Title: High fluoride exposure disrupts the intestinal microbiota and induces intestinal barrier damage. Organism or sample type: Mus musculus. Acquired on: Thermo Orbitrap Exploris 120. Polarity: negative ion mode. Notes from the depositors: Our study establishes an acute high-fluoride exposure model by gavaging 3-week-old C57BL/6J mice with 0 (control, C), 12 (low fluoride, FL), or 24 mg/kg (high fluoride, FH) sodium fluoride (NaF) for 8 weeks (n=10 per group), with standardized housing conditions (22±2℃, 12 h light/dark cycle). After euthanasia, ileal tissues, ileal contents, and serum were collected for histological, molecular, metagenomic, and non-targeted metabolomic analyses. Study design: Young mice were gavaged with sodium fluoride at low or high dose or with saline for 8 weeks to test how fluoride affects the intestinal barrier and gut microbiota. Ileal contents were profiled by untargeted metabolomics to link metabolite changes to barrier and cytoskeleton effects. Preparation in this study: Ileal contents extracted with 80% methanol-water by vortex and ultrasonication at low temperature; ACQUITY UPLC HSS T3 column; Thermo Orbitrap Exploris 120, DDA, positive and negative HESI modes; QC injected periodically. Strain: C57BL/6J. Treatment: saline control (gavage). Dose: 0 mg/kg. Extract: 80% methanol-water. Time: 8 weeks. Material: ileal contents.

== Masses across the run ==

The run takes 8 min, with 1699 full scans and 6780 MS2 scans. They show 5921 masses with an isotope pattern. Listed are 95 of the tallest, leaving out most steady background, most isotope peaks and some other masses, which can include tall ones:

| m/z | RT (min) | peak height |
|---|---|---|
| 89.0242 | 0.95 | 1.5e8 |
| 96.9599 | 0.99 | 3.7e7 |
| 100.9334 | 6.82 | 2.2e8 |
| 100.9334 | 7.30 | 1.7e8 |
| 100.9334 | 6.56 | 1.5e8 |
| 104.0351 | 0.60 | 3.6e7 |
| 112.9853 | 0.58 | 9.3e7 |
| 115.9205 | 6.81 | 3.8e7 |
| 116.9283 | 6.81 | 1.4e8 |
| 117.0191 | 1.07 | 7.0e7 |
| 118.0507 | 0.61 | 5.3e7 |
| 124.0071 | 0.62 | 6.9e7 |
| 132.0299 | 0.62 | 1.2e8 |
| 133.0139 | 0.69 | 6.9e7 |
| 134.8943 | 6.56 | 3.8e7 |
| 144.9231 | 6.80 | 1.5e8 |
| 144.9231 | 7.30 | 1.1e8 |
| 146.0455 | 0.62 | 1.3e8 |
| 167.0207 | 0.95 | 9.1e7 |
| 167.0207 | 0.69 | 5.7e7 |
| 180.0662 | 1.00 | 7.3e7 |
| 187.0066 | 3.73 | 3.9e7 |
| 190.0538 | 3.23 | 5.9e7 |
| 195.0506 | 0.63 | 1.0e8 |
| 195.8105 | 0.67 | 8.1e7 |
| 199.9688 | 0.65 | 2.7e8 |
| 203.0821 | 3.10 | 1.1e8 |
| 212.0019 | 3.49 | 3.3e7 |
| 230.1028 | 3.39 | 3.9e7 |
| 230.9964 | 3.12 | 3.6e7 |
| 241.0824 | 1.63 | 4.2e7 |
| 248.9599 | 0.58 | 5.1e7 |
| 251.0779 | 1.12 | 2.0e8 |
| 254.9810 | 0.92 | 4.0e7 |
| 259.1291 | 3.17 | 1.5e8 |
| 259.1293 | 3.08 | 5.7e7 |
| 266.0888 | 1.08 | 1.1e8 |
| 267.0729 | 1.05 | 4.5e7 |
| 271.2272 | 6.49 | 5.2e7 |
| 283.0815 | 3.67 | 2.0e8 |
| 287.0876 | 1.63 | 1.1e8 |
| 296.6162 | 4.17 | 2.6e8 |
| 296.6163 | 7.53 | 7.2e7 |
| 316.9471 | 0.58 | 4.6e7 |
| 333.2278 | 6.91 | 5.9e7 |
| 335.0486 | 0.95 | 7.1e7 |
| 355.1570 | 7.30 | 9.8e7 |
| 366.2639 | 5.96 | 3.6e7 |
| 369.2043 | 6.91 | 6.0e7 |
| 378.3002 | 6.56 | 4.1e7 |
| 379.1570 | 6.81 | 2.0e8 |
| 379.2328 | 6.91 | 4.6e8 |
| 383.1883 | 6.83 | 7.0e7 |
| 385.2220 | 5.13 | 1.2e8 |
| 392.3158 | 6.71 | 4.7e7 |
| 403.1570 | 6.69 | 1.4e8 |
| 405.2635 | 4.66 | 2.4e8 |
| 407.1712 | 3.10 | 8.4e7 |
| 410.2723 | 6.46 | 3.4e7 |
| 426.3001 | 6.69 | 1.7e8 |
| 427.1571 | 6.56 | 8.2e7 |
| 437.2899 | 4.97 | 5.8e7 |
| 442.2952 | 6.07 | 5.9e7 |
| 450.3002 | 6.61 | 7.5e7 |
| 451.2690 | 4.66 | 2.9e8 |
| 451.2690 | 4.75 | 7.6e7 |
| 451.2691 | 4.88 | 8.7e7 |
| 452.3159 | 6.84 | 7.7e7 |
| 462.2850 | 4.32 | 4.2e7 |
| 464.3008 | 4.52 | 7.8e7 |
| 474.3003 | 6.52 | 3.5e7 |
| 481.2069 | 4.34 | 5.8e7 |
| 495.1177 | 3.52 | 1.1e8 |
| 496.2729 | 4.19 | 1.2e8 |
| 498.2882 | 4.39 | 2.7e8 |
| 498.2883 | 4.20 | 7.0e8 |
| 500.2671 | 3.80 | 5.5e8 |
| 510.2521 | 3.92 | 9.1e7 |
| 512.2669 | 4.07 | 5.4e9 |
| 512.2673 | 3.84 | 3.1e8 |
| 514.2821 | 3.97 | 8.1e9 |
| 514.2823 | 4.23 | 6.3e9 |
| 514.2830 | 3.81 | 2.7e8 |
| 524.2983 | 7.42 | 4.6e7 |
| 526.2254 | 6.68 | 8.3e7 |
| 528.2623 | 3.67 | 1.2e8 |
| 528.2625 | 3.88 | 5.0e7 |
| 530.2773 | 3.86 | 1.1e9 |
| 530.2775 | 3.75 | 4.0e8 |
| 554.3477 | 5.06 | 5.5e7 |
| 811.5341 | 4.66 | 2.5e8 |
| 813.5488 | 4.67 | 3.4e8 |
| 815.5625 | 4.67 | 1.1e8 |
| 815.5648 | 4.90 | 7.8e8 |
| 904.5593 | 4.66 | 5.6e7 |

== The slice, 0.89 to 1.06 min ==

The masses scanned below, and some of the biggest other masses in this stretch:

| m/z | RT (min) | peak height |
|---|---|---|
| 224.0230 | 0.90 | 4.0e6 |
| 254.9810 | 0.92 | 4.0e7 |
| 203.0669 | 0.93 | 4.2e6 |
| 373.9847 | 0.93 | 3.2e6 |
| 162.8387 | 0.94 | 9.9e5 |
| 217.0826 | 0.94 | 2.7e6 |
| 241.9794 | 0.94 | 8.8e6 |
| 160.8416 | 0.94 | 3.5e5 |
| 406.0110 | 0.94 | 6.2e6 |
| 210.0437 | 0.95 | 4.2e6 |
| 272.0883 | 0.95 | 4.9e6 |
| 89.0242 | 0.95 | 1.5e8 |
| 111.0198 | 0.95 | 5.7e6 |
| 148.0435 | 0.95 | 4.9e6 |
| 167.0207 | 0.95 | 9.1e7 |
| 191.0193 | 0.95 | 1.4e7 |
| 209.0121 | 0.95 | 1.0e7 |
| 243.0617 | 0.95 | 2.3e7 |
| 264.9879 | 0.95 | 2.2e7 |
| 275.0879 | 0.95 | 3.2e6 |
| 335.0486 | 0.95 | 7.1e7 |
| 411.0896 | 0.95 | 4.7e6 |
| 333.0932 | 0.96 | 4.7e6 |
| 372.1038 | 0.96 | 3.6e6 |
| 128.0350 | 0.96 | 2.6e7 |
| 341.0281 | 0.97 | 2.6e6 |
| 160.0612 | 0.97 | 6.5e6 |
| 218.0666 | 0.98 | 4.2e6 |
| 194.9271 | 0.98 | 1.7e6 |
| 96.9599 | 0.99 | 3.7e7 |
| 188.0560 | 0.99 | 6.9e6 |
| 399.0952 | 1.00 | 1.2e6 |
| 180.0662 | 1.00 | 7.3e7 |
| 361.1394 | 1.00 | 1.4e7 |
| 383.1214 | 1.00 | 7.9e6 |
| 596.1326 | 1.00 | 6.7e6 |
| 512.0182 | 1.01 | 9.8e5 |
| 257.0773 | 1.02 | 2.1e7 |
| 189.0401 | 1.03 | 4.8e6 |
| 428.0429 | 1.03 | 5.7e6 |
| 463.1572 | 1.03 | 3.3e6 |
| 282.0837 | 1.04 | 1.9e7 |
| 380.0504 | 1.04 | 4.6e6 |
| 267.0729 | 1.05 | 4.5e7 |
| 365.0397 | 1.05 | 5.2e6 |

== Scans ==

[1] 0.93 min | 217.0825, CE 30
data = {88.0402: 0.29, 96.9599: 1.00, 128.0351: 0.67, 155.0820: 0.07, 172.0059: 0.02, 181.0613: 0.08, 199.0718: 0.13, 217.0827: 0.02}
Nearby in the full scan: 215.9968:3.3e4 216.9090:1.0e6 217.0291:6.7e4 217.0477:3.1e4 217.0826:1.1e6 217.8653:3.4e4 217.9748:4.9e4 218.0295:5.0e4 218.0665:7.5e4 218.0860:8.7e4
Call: The ion is C8H13N2O5-. Confidence 1.00. Class: Carboxylic acids and derivatives. The spectrum may be mixed.
Peak assignments: 217.0827: C8H13N2O5- precursor; 199.0718: C8H11N2O4- (loss of H2O); 181.0613: C8H9N2O3- (loss of 2 H2O); 155.0820: C7H11N2O2- (loss of CH2O3); 128.0351: C5H6NO3- (loss of C3H7NO2); 88.0402: C3H6NO2-

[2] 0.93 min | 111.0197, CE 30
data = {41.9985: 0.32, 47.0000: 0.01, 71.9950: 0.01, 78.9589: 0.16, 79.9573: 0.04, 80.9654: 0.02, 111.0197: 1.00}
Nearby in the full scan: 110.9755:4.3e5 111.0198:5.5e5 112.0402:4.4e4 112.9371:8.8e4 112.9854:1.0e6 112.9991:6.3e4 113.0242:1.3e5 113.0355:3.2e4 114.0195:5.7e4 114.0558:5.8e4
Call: Likely formula C4H4N2O2 ([M-H]-, ion C4H3N2O2-). A better scan would help confirm this. Confidence 0.79.
Candidates for C4H4N2O2 [M-H]-, with the chance of each: Uracil, O=c1cc[nH]c(=O)[nH]1 0.09; 5-methylimidazole-2,4-dione, CC1=NC(=O)NC1=O 0.06; not listed 0.85
Peak assignments: 111.0197: C4H3N2O2- precursor; 41.9985: CNO- (loss of C3H3NO)

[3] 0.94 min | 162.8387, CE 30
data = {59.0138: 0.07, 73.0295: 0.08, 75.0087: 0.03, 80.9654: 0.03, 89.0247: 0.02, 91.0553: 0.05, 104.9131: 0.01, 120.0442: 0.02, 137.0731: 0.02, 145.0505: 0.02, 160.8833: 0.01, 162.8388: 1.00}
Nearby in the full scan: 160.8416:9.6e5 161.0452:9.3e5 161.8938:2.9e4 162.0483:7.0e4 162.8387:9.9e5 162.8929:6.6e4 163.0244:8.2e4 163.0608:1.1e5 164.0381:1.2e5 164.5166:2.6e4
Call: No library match. No formula scored well.

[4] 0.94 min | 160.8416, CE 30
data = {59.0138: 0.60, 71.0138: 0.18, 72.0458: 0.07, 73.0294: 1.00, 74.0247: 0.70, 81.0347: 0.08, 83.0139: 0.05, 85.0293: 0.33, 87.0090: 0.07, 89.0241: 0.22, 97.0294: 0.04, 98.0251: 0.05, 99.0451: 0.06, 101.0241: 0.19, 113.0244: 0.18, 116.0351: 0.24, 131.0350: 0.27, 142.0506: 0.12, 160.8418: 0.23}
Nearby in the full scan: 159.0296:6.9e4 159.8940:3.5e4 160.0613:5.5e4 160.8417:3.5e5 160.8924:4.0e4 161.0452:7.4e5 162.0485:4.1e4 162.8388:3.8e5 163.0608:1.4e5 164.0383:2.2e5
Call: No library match. No formula scored well. The spectrum may be mixed.

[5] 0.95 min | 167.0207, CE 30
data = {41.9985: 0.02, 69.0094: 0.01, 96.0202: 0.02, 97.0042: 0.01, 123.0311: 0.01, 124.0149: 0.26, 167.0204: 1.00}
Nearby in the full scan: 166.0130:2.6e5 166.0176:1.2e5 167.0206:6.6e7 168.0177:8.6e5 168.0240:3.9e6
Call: The ion is C5H3N4O3-. Confidence 1.00. Class: Imidazopyrimidines.
Peak assignments: 167.0204: C5H3N4O3- precursor; 124.0149: C4H2N3O2- (loss of HNCO); 96.0202: C3H2N3O- (loss of C2HNO2); 41.9985: CNO-

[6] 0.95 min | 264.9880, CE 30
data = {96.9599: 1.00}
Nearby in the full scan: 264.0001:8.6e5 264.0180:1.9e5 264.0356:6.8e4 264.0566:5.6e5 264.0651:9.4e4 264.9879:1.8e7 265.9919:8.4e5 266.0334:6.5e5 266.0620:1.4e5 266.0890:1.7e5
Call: Reads as inorganic or metal-containing ion. A better scan would help confirm this. Confidence 0.78.

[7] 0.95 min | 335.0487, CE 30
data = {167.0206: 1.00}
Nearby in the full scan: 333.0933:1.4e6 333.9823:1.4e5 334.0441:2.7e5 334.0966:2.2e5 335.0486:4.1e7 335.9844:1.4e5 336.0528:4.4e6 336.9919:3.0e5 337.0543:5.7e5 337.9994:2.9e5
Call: The ion is C10H7N8O6-. This ion alone may not settle the call. Confidence 0.93.
Peak assignments: 167.0206: C5H3N4O3-

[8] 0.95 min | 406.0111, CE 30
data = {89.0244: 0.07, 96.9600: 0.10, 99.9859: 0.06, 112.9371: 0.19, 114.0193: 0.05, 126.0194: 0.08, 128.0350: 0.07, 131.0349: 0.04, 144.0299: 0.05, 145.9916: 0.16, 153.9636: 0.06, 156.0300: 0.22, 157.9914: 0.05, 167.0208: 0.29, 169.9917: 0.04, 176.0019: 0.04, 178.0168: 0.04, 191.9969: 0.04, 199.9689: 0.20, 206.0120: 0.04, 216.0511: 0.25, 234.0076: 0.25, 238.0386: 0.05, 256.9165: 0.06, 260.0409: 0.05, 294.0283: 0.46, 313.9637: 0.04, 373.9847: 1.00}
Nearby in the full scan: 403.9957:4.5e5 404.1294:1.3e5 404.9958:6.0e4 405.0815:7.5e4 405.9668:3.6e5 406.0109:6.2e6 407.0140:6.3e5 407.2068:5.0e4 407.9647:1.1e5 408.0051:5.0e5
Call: Ion C10H16NO12S2-; neutral C10H17NO12S2, RDBE 3; structure open.
Peak assignments: 373.9847: C9H12NO11S2- (loss of CH4O); 294.0283: C9H12NO8S-; 260.0409: C9H10NO8-; 238.0386: C7H12NO6S-; 234.0076: C7H8NO6S-; 206.0120: C6H8NO5S-; 178.0168: C5H8NO4S-; 167.0208: C5H11O2S2-; 157.9914: C5H4NO3S-; 156.0300: C6H6NO4-; 153.9636: C2H4NO3S2-; 145.9916: C4H4NO3S-; 144.0299: C5H6NO4-; 128.0350: C5H6NO3-; 126.0194: C5H4NO3-; 114.0193: C4H4NO3-; 112.9371: HO3S2-; 99.9859: C3H2NOS-; 96.9600: HO4S-; 89.0244: C3H5O3-

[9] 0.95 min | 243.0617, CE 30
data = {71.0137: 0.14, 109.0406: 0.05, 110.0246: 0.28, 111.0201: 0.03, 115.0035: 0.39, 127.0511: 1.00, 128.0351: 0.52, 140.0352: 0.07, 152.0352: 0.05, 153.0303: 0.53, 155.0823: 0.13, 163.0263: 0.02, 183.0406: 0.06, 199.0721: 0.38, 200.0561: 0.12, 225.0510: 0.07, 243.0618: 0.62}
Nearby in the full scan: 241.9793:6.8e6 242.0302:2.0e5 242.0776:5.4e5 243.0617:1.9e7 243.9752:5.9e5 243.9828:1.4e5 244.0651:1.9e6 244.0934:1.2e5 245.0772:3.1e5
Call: The ion is C9H11N2O6-. Confidence 1.00.
Peak assignments: 243.0618: C9H11N2O6- precursor; 225.0510: C9H9N2O5- (loss of H2O); 200.0561: C8H10NO5- (loss of HNCO); 199.0721: C8H11N2O4- (loss of CO2); 183.0406: C7H7N2O4- (loss of C2H4O2); 155.0823: C7H11N2O2- (loss of C2O4); 153.0303: C6H5N2O3- (loss of C3H6O3); 152.0352: C7H6NO3- (loss of C2H5NO3); 140.0352: C6H6NO3-; 128.0351: C5H6NO3-; 127.0511: C5H7N2O2-; 115.0035: C4H3O4-; 110.0246: C5H4NO2-; 109.0406: C5H5N2O-; 71.0137: C3H3O2-

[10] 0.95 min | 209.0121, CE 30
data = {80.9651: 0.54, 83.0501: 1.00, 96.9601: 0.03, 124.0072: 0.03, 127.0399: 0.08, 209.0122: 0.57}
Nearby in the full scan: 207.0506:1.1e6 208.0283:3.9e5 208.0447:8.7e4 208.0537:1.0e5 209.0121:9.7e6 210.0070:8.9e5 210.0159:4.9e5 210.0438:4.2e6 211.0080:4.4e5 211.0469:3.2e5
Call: Likely formula C6H10O6S ([M-H]-, ion C6H9O6S-). Confidence 0.98.
Peak assignments: 209.0122: C6H9O6S- precursor; 127.0399: C6H7O3- (loss of H2O3S); 83.0501: C5H7O-; 80.9651: HO3S-

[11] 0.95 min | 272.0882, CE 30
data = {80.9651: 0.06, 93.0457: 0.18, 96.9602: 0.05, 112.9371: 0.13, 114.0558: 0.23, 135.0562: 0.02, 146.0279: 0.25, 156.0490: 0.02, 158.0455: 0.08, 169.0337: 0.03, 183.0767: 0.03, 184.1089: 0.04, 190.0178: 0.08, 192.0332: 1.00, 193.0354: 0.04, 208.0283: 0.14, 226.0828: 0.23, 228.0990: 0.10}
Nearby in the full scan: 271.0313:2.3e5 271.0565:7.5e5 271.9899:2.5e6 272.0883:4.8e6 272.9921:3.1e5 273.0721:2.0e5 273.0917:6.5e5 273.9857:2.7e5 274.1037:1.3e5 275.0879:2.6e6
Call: Ion formula probably C10H14N3O6-. Some main peaks are unassigned, so the spectrum may be mixed.

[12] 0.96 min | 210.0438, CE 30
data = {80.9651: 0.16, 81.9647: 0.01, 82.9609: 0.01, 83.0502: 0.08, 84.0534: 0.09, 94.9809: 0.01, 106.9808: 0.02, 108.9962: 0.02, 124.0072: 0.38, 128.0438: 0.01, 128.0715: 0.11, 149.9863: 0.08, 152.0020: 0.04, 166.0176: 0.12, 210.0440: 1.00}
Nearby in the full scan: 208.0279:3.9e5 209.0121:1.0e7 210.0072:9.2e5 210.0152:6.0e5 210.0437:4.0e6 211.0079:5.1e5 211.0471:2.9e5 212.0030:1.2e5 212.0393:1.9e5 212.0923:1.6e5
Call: The ion is C6H12NO5S-. Confidence 1.00.
Peak assignments: 210.0440: C6H12NO5S- precursor; 166.0176: C4H8NO4S- (loss of C2H4O); 152.0020: C3H6NO4S- (loss of C3H6O); 149.9863: C3H4NO4S- (loss of C3H8O); 128.0715: C6H10NO2- (loss of H2O3S); 124.0072: C2H6NO3S- (loss of C4H6O2); 108.9962: C2H5O3S-; 106.9808: C2H3O3S-; 83.0502: C5H7O-; 80.9651: HO3S-

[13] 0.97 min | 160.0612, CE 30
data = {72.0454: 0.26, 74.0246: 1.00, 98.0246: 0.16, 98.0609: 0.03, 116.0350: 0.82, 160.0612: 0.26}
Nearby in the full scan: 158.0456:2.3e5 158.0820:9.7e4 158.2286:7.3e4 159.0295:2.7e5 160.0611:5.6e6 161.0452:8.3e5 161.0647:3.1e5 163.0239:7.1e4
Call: Level 2: C6H11NO4 | [M-H]- | C(C)(O)=NC(C(=O)O)C(C)O.
Peak assignments: 160.0612: C6H10NO4- precursor; 116.0350: C4H6NO3- (loss of C2H4O); 98.0246: C4H4NO2- (loss of C2H6O2); 74.0246: C2H4NO2- glycinate; 72.0454: C3H6NO- (loss of C3H4O3)

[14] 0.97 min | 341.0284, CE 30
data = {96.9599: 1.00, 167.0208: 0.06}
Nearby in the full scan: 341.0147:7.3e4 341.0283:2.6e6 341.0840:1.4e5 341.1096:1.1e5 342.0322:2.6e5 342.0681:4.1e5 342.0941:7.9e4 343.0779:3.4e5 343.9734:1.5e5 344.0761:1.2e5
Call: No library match. Candidate ion formulas, none certain: C9H13N2O10S-, score 0.17.

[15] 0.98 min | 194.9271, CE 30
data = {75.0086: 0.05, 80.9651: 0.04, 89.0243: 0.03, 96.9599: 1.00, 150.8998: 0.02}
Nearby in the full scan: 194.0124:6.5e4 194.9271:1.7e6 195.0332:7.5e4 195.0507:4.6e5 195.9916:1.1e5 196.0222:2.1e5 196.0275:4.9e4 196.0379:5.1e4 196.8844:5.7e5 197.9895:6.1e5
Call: Reads as inorganic or metal-containing ion. A better scan would help confirm this. Confidence 0.78.

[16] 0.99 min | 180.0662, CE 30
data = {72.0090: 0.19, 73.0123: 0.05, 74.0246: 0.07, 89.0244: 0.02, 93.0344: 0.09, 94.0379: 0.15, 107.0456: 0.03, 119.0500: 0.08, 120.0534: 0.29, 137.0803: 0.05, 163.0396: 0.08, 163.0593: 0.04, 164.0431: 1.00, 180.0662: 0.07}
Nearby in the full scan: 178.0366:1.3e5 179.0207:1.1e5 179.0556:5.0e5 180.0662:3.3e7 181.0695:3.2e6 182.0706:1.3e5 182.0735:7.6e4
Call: The ion is C9H10NO3-. Some main peaks are unassigned, so the spectrum may be mixed.

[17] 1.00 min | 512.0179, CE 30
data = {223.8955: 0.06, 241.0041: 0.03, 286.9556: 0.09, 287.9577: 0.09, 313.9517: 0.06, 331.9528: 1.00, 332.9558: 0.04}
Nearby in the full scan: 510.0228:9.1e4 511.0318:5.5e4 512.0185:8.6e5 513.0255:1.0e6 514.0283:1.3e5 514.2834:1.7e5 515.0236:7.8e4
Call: Reads as inorganic or metal-containing ion. Confidence 0.80.

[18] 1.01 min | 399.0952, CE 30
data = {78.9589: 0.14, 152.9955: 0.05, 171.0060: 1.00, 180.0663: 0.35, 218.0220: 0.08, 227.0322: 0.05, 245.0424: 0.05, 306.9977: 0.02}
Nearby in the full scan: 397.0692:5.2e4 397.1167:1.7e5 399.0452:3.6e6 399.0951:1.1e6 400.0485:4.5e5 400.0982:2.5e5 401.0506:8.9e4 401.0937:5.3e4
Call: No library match. Candidate ion formulas, none certain: C16H20N2O8P-, score 0.34. The spectrum may be mixed.

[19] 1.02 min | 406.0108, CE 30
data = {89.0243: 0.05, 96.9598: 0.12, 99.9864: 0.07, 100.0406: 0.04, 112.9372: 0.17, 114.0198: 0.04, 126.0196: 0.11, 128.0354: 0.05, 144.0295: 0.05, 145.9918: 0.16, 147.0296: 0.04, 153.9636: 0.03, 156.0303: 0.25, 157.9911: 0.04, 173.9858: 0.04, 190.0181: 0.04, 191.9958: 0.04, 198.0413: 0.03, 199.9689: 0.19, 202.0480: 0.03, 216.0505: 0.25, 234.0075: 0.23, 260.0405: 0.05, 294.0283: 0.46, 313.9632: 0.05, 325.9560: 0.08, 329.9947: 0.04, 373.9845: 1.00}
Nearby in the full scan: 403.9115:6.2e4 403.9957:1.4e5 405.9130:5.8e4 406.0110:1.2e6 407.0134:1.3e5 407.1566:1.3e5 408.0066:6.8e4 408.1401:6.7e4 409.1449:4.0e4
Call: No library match. Candidate ion formulas, none certain: C10H16NO12S2-, score 0.83. If right, neutral C10H17NO12S2, [M-H]-. If C10H16NO12S2-: fragments: 373.9845 C9H12NO11S2-, 313.9632 C7H8NO9S2-, 294.0283 C9H12NO8S-, 260.0405 C9H10NO8-, 234.0075 C7H8NO6S-, 216.0505 C8H10NO6-, 156.0303 C6H6NO4-, 145.9918 C4H4NO3S-, 144.0295 C5H6NO4-, 128.0354 C5H6NO3-, 126.0196 C5H4NO3-, 114.0198 C4H4NO3-, 112.9372 HO3S2-, 99.9864 C3H2NOS-, 96.9598 HO4S-, 89.0243 C3H5O3-. Neutral losses: CH4O to 373.9845.

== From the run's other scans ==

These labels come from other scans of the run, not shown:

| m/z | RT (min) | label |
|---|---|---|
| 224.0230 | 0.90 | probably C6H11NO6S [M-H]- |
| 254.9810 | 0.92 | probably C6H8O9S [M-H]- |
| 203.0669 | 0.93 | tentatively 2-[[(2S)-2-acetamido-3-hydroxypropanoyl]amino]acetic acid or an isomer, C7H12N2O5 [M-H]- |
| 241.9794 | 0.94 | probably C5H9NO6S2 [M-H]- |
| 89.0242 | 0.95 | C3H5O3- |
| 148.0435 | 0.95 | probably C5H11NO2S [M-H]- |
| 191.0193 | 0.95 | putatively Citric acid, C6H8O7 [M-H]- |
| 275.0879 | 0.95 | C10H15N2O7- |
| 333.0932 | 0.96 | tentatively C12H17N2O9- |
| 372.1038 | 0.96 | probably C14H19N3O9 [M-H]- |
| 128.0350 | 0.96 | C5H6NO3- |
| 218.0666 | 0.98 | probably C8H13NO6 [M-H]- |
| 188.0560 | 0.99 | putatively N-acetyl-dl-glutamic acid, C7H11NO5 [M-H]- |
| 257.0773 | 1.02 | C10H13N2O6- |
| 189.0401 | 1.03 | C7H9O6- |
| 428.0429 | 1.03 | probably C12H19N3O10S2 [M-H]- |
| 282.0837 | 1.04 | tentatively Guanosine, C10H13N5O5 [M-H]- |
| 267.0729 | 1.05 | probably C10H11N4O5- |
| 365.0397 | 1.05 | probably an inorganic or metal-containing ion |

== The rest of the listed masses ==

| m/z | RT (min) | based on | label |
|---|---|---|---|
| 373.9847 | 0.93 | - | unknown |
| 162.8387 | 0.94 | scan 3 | unknown |
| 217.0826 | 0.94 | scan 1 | C8H13N2O5- (the spectrum may be mixed) |
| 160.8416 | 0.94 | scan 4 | unknown |
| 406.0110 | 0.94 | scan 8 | C10H16NO12S2- |
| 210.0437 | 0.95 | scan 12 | C6H12NO5S- |
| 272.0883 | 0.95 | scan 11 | tentatively C10H14N3O6- (the spectrum may be mixed) |
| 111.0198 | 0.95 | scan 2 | probably C4H4N2O2 [M-H]- |
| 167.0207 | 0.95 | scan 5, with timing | C5H3N4O3-, probably an in-source fragment of the molecule that gives 335.0486 (C10H7N8O6-) |
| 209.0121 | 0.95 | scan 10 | probably C6H10O6S [M-H]- |
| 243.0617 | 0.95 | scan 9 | C9H11N2O6- |
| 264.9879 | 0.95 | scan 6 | probably an inorganic or metal-containing ion |
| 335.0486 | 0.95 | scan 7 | probably C10H7N8O6- |
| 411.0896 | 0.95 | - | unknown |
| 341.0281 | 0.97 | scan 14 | unknown |
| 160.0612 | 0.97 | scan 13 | putatively CC(O)=NC(C(=O)O)C(C)O, C6H11NO4 [M-H]- |
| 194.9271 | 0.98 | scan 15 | probably an inorganic or metal-containing ion |
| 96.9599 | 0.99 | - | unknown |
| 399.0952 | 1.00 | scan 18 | unknown |
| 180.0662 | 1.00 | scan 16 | probably C9H10NO3- (the spectrum may be mixed), which with 361.1394 and 383.1214 fits [M-H]- of C9H11NO3 |
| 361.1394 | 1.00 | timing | probably [2M-H]- of the molecule that gives 180.0662 (C9H11NO3) |
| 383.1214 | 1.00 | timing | probably [2M+Na-2H]- of the molecule that gives 180.0662 (C9H11NO3) |
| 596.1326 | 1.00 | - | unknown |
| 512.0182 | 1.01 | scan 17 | probably an inorganic or metal-containing ion |
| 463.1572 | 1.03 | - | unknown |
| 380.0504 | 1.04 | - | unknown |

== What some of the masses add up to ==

- At 1.00 min, 3 masses probably come from one molecule, C9H11NO3: 180.0662 [M-H]-, 361.1394 [2M-H]- and 383.1214 [2M+Na-2H]-.